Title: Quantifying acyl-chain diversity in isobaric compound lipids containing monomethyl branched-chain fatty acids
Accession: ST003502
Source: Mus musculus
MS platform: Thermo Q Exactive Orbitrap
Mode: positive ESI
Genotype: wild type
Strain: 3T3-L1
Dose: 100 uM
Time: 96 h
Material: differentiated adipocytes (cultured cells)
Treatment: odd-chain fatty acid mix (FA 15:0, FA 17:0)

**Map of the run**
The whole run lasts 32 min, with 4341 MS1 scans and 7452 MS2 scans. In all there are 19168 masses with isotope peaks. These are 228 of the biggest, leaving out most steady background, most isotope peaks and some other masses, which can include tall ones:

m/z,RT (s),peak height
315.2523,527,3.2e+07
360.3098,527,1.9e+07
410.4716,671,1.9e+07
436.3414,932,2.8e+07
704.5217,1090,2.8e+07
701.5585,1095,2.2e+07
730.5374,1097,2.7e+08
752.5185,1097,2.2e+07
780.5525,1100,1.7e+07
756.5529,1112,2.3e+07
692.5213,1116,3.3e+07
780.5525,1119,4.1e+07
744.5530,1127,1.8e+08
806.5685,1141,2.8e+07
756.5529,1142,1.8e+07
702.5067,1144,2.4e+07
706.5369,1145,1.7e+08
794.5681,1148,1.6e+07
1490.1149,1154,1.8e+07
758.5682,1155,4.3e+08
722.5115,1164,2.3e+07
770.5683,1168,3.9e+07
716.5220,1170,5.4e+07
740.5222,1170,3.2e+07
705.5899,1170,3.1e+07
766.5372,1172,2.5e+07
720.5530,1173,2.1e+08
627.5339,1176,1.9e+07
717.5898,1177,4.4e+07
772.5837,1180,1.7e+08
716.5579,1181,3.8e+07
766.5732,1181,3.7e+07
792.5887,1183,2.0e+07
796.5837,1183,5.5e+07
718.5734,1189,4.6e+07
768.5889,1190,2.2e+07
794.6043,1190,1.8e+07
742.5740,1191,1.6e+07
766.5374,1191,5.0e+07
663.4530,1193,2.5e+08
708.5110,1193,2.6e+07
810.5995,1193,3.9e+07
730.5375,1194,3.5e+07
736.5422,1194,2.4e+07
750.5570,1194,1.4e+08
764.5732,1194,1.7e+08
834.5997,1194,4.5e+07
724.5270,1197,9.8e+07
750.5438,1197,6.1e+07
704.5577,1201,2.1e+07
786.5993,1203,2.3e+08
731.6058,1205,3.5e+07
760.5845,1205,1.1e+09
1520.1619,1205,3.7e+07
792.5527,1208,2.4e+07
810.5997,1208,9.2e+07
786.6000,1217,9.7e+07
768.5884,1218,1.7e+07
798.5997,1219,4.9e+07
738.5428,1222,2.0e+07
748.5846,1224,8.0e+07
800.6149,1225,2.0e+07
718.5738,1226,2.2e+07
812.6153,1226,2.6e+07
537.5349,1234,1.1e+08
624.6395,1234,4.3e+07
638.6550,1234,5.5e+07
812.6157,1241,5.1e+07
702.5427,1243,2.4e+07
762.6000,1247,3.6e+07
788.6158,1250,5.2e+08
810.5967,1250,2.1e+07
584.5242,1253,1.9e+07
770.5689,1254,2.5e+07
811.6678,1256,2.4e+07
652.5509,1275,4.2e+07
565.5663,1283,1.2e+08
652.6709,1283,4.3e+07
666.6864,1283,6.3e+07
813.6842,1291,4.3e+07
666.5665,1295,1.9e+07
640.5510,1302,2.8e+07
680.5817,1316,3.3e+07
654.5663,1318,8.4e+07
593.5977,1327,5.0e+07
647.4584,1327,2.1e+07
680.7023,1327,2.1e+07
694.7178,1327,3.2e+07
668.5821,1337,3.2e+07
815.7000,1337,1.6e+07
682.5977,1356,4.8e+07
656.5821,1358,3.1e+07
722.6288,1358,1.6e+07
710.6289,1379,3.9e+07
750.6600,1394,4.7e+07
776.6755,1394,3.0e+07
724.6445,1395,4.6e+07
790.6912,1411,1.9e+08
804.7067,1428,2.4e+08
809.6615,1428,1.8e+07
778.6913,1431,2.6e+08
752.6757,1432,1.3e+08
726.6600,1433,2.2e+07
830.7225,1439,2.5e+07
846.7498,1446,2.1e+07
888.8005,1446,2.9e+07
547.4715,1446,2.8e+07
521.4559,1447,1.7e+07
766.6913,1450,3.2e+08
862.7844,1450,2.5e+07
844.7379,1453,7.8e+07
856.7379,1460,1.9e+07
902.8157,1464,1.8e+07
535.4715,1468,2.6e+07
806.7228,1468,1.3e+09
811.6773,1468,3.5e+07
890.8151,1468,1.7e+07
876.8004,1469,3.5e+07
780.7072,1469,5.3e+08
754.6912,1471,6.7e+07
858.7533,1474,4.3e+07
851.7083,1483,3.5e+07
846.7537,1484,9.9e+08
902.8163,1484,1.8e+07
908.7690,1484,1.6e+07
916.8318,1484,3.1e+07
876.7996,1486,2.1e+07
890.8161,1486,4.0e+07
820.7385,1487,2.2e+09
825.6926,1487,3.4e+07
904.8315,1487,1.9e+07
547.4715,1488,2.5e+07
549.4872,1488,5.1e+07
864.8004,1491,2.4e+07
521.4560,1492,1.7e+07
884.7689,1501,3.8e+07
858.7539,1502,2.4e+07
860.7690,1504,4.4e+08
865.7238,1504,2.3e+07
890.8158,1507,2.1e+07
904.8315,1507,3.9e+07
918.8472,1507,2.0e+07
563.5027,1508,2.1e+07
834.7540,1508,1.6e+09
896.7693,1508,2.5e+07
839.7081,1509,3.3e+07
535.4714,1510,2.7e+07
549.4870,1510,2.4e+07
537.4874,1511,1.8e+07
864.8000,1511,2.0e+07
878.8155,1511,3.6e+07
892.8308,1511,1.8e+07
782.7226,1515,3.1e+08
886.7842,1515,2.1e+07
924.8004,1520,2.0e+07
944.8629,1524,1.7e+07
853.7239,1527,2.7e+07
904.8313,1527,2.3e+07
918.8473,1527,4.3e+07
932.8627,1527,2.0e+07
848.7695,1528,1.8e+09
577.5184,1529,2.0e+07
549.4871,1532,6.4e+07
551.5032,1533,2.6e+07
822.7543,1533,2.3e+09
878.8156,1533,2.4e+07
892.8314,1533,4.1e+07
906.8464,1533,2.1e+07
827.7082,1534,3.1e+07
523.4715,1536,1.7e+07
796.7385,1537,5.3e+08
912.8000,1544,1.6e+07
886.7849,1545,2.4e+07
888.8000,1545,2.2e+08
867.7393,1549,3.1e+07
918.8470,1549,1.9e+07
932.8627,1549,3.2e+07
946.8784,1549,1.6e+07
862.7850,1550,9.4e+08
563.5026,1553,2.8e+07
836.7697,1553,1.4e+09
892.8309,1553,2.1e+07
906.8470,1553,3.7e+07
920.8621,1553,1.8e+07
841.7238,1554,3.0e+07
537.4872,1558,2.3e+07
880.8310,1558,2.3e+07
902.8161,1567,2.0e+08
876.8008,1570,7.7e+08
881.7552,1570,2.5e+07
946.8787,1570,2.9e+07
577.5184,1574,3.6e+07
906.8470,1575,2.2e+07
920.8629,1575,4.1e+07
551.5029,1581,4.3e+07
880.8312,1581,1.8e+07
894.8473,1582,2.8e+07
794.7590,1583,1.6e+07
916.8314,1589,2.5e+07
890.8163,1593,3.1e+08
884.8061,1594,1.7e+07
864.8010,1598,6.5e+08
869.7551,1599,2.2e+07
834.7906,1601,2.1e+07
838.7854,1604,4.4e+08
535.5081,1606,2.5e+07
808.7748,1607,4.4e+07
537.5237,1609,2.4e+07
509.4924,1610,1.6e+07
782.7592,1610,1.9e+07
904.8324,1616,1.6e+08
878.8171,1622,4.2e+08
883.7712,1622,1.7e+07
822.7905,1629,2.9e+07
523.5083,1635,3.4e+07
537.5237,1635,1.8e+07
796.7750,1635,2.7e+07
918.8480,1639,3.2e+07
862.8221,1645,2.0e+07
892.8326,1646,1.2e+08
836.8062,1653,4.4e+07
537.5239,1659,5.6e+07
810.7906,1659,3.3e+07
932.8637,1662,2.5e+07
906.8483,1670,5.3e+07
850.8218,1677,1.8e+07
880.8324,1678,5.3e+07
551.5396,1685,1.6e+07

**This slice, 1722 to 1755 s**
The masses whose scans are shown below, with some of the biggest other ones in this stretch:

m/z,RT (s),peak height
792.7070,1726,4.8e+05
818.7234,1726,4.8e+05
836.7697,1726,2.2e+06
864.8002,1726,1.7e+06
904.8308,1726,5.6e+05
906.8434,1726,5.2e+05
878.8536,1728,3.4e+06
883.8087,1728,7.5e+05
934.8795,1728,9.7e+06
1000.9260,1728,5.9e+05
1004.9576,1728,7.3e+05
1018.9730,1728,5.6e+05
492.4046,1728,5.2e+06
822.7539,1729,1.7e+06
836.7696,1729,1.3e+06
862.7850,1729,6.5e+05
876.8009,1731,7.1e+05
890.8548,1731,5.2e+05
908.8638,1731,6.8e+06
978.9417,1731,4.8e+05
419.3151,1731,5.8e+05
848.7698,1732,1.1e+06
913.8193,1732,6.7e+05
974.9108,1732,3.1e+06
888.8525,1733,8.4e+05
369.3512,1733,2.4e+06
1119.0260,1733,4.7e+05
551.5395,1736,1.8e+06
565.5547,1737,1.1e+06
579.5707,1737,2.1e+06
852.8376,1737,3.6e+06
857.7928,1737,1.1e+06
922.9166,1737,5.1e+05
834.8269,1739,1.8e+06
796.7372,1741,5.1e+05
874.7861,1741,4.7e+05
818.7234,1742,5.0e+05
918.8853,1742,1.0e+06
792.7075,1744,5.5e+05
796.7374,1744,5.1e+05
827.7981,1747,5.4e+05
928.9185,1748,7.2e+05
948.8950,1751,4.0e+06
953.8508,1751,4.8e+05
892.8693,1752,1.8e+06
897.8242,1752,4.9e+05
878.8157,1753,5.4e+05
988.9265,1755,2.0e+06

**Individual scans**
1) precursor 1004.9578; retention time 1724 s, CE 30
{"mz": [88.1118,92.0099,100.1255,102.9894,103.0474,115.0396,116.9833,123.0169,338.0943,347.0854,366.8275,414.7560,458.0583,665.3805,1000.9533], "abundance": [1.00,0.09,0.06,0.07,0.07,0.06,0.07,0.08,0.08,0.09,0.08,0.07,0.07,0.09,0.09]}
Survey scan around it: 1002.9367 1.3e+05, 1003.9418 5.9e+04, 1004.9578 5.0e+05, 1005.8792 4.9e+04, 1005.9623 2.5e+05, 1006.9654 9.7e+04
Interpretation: Best ion formula, uncertain: C64H126NO6+. Estimated probability 0.77.
Fragment ions:
115.0396 C5H7O3+

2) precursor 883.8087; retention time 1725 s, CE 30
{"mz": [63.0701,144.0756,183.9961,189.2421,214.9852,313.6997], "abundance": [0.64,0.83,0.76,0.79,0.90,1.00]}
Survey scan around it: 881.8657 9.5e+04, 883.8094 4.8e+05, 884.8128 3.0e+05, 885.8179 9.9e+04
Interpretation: Best ion formula, uncertain: C56H108NaO5+. Another ion of the same compound would help confirm this. Some main peaks are unassigned, so the spectrum may be mixed.

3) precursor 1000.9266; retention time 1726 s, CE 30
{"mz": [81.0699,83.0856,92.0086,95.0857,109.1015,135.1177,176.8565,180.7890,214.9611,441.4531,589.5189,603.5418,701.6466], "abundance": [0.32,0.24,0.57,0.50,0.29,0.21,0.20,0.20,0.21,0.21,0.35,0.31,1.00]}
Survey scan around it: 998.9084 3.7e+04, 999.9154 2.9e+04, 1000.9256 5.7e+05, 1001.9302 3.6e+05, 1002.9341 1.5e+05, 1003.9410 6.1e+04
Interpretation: Composition C64H122NO6+; not identified further.

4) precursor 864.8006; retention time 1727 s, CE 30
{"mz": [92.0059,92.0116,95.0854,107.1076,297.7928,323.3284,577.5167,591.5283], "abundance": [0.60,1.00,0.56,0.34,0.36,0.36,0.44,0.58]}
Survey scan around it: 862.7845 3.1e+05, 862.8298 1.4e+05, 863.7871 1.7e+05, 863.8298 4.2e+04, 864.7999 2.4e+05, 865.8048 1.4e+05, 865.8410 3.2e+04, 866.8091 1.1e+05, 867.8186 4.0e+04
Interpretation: Best ion formula, uncertain: C54H106NO6+.

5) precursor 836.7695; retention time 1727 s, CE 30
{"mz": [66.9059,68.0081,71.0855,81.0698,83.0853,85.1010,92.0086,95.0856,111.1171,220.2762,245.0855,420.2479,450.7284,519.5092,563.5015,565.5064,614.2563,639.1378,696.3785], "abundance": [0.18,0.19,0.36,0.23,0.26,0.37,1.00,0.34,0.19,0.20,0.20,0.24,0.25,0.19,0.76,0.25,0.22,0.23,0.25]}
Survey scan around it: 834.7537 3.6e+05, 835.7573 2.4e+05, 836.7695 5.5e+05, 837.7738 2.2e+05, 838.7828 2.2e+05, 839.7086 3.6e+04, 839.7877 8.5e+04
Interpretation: Composition C52H102NO6+; not identified further.

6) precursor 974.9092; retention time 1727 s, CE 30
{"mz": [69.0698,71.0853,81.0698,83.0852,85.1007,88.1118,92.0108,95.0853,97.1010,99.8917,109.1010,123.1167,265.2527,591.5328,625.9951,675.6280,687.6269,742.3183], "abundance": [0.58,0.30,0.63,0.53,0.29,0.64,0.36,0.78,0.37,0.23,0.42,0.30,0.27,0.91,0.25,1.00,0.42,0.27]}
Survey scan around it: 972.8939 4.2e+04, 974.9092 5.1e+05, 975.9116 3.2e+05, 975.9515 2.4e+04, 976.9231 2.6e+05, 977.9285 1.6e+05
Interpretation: Composition C62H120NO6+; not identified further. Estimated probability 1.00. Class: Glycerolipids.
Fragment ions:
69.0698 C5H9+
71.0853 C5H11+
81.0698 C6H9+
83.0852 C6H11+
85.1007 C6H13+
95.0853 C7H11+
97.1010 C7H13+
109.1010 C8H13+
123.1167 C9H15+
265.2527 C18H33O+
591.5328 C38H71O4+
675.6280 C44H83O4+
687.6269 C45H83O4+

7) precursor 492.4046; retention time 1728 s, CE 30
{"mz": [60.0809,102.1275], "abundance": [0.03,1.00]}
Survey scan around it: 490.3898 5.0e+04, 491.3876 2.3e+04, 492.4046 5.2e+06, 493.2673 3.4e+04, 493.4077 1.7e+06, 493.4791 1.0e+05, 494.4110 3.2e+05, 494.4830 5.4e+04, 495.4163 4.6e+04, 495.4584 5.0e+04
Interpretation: Best ion formula, uncertain: C30H54NO4+. Estimated probability 0.81.

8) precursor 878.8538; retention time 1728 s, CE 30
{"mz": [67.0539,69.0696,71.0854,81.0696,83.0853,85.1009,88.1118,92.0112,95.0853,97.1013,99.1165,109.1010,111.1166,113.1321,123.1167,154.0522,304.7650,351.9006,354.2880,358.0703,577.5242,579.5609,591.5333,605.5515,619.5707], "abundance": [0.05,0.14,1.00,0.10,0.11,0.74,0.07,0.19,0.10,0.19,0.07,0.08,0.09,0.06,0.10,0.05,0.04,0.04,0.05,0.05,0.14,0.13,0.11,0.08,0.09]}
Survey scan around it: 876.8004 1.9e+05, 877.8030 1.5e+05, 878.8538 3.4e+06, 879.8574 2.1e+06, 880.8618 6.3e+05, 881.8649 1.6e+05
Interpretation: C56H112NO5+; most likely C56H108O5 as [M+NH4]+. No structure assigned. A better scan would help confirm this. Estimated probability 0.75.
Fragment ions:
67.0539 C5H7+
69.0696 C5H9+
71.0854 C5H11+
81.0696 C6H9+
83.0853 C6H11+
85.1009 C6H13+
95.0853 C7H11+
97.1013 C7H13+
99.1165 C7H15+
109.1010 C8H13+
111.1166 C8H15+
113.1321 C8H17+
123.1167 C9H15+

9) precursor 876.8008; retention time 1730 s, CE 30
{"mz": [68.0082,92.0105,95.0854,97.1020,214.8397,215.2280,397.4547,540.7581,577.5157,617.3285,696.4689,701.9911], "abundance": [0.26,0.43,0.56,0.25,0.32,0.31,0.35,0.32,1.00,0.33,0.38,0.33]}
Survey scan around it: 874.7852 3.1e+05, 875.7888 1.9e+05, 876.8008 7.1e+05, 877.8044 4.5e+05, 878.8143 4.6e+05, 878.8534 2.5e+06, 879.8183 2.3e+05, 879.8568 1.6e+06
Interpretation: Best ion formula, uncertain: C55H106NO6+.

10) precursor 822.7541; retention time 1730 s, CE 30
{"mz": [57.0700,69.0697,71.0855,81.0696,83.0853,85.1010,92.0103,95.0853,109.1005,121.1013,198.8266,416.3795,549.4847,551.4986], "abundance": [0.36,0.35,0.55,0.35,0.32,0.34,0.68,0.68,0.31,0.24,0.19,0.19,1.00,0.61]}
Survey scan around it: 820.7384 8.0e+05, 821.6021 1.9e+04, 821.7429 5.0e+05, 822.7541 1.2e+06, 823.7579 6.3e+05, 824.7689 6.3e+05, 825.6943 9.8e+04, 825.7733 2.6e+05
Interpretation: Lipid: TG 48:1 (C51H96O6, [M+NH4]+). Only the total of carbons and double bonds is known.
Fragment ions:
57.0700 C4H9+
69.0697 C5H9+
71.0855 C5H11+
81.0696 C6H9+
83.0853 C6H11+
85.1010 C6H13+
95.0853 C7H11+
109.1005 C8H13+
121.1013 C9H13+
549.4847 C35H65O4+

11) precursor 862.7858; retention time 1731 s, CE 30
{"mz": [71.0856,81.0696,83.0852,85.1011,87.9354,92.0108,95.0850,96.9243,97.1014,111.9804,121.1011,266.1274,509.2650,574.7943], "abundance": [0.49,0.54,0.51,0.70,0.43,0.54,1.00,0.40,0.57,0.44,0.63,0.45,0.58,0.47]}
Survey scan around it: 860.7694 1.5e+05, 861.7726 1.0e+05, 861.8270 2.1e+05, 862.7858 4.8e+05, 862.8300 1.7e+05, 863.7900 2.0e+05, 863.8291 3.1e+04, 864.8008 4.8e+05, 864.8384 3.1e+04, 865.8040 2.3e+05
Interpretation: C54H104NO6+; most likely C54H100O6 as [M+NH4]+. No structure assigned. Estimated probability 1.00. Class: Glycerolipids.
Fragment ions:
71.0856 C5H11+
81.0696 C6H9+
83.0852 C6H11+
85.1011 C6H13+
95.0850 C7H11+
97.1014 C7H13+
121.1011 C9H13+

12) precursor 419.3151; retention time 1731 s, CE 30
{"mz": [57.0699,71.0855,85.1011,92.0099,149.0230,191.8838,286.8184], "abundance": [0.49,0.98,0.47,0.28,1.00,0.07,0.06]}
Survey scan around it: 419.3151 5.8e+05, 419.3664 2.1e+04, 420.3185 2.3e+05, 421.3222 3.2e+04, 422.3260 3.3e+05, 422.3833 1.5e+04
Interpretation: C26H43O4+; most likely C26H42O4 as [M+H]+. No structure assigned. Estimated probability 0.97. Class: Benzene and substituted derivatives.
Fragment ions:
57.0699 C4H9+
71.0855 C5H11+
85.1011 C6H13+
149.0230 C8H5O3+

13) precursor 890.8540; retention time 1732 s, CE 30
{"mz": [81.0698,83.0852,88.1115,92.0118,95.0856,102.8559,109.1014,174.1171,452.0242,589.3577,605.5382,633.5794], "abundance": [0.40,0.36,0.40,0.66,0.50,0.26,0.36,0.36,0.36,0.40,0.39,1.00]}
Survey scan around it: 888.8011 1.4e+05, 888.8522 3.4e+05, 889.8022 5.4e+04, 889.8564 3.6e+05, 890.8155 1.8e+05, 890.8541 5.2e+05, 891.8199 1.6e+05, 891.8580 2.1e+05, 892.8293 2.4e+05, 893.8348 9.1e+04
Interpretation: Best ion formula, uncertain: C57H112NO5+. Another ion of the same compound would help confirm this. Estimated probability 0.85.
Fragment ions:
81.0698 C6H9+
83.0852 C6H11+
88.1115 C5H14N+
95.0856 C7H11+
109.1014 C8H13+
605.5382 C38H71NO4+•
633.5794 C41H77O4+

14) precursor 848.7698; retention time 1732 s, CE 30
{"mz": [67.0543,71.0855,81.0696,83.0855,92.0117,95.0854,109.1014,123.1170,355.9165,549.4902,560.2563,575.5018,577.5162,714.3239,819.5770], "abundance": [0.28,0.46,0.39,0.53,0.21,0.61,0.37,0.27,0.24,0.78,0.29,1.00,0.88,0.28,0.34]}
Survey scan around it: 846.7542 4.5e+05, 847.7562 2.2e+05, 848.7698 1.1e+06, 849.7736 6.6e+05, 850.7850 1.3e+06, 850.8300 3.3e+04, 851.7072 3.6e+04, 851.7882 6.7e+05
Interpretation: C53H102NO6+; most likely C53H98O6 as [M+NH4]+. No structure assigned. Estimated probability 1.00.
Fragment ions:
67.0543 C5H7+
71.0855 C5H11+
81.0696 C6H9+
83.0855 C6H11+
95.0854 C7H11+
109.1014 C8H13+
123.1170 C9H15+
575.5018 C37H67O4+
577.5162 C37H69O4+

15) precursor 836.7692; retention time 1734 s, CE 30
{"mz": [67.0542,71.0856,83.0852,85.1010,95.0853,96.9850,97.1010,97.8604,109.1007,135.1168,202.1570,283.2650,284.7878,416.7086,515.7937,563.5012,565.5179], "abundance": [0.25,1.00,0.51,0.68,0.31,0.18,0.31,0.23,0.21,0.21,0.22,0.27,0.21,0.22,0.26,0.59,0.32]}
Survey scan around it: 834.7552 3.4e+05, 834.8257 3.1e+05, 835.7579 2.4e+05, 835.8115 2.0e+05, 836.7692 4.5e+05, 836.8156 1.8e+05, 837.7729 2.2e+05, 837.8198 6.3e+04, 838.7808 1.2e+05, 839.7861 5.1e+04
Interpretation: Best ion formula, uncertain: C52H102NO6+.
Fragment ions:
67.0542 C5H7+
71.0856 C5H11+
83.0852 C6H11+
85.1010 C6H13+
95.0853 C7H11+
97.1010 C7H13+
109.1007 C8H13+
135.1168 C10H15+
563.5012 C36H67O4+
565.5179 C36H69O4+

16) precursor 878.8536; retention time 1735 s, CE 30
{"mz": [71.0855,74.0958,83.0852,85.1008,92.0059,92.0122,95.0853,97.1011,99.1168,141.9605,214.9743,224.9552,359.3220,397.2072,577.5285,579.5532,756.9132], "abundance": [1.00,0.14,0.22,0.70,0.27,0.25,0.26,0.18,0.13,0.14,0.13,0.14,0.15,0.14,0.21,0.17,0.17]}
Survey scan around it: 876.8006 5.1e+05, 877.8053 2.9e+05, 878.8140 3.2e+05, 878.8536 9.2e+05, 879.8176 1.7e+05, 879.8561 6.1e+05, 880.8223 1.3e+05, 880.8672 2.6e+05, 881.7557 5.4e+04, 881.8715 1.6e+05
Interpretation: Best ion formula, uncertain: C56H112NO5+. Estimated probability 0.51.
Fragment ions:
71.0855 C5H11+
83.0852 C6H11+
85.1008 C6H13+
95.0853 C7H11+
97.1011 C7H13+
99.1168 C7H15+

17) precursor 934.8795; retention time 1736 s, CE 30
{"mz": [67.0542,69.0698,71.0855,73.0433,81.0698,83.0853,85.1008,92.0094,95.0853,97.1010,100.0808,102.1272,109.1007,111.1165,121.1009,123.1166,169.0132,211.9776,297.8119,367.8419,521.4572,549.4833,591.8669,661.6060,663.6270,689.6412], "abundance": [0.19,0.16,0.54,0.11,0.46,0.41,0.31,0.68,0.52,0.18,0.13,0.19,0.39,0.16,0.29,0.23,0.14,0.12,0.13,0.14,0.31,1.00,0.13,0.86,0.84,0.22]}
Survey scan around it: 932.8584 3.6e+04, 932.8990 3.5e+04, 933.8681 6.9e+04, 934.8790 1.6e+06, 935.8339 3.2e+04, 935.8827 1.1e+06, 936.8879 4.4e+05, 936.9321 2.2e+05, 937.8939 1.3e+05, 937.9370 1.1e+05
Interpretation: Composition C59H116NO6+; not identified further. Estimated probability 0.98.
Fragment ions:
67.0542 C5H7+
69.0698 C5H9+
71.0855 C5H11+
81.0698 C6H9+
83.0853 C6H11+
85.1008 C6H13+
95.0853 C7H11+
97.1010 C7H13+
109.1007 C8H13+
111.1165 C8H15+
121.1009 C9H13+
123.1166 C9H15+
169.0132 C7H5O5+
663.6270 C43H83O4+
689.6412 C45H85O4+

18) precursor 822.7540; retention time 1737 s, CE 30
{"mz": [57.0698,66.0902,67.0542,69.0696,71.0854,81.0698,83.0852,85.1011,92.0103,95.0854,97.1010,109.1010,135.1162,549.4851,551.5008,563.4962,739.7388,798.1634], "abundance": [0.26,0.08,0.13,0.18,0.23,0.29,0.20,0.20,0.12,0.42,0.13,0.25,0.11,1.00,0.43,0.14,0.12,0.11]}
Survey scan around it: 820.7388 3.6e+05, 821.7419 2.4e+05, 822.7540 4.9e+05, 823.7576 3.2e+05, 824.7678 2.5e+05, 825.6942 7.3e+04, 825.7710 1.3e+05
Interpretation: Lipid: TG 48:1 (C51H96O6, [M+NH4]+).
Fragment ions:
57.0698 C4H9+
67.0542 C5H7+
69.0696 C5H9+
71.0854 C5H11+
81.0698 C6H9+
83.0852 C6H11+
85.1011 C6H13+
95.0854 C7H11+
97.1010 C7H13+
109.1010 C8H13+
135.1162 C10H15+
549.4851 C35H65O4+
551.5008 C35H67O4+

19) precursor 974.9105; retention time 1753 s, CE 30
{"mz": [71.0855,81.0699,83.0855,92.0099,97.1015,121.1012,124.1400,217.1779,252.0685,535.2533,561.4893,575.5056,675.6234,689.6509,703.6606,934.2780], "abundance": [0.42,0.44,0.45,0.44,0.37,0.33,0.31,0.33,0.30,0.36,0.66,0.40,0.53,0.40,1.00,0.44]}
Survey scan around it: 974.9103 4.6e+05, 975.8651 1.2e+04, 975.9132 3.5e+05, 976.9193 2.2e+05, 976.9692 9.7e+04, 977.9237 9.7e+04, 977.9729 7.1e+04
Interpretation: Level 3: TG 59:2 | C62H116O6 | [M+NH4]+.
Fragment ions:
71.0855 C5H11+
81.0699 C6H9+
83.0855 C6H11+
97.1015 C7H13+
121.1012 C9H13+
703.6606 C46H87O4+

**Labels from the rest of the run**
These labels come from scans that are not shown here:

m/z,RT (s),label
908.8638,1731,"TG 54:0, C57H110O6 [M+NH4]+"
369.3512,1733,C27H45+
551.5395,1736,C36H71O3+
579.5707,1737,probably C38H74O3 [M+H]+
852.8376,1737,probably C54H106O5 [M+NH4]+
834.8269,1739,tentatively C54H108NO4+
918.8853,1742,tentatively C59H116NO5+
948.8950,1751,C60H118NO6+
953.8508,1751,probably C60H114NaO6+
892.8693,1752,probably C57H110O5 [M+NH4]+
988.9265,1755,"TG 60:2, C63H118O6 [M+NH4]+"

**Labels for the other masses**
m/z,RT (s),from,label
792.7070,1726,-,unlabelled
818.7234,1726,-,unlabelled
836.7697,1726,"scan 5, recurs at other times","probably C52H102NO6+ (perhaps background, or a peak's tail)"
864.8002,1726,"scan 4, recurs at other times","tentatively C54H106NO6+ (perhaps background, or a peak's tail)"
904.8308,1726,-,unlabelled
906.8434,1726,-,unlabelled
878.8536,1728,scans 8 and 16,probably C56H108O5 [M+NH4]+
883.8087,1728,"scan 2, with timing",probably [M+Na]+ of the molecule that gives 878.8536 (C56H108O5)
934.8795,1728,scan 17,C59H116NO6+
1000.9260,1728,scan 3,probably C64H122NO6+
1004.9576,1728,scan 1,tentatively C64H126NO6+
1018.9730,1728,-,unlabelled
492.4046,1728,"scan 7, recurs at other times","tentatively C30H54NO4+ (perhaps background, or a peak's tail)"
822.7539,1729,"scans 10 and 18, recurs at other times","TG 48:1, C51H96O6 [M+NH4]+ (perhaps background, or a peak's tail)"
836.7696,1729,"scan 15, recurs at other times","tentatively C52H102NO6+ (perhaps background, or a peak's tail)"
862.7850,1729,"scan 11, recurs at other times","probably C54H100O6 [M+NH4]+ (perhaps background, or a peak's tail)"
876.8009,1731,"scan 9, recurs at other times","tentatively C55H106NO6+ (perhaps background, or a peak's tail)"
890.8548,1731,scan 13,tentatively C57H112NO5+
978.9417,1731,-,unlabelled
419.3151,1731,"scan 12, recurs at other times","probably C26H42O4 [M+H]+ (perhaps background, or a peak's tail)"
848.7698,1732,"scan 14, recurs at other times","probably C53H98O6 [M+NH4]+ (perhaps background, or a peak's tail)"
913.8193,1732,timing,probably [M+Na]+ of the molecule that gives 908.8638 (TG 54:0)
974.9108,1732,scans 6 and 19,"TG 59:2, C62H116O6 [M+NH4]+"
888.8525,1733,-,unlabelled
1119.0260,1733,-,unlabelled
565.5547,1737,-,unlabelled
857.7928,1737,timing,probably [M+Na]+ of the molecule that gives 852.8376 (C54H106O5)
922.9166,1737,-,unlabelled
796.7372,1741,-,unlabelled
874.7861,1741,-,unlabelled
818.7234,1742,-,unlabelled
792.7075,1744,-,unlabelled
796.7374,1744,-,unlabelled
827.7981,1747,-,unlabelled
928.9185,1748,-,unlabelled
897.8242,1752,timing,probably [M+Na]+ of the molecule that gives 892.8693 (C57H110O5)
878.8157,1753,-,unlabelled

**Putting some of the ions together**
- At 1728 s, 2 masses probably come from one molecule, C56H108O5: 878.8536 [M+NH4]+ and 883.8087 [M+Na]+.
- At 1731 s, 2 masses probably come from one molecule, TG 54:0 (C57H110O6): 908.8638 [M+NH4]+ and 913.8193 [M+Na]+.
- At 1737 s, 2 masses probably come from one molecule, C54H106O5: 852.8376 [M+NH4]+ and 857.7928 [M+Na]+.
- At 1752 s, 2 masses probably come from one molecule, C57H110O5: 892.8693 [M+NH4]+ and 897.8242 [M+Na]+.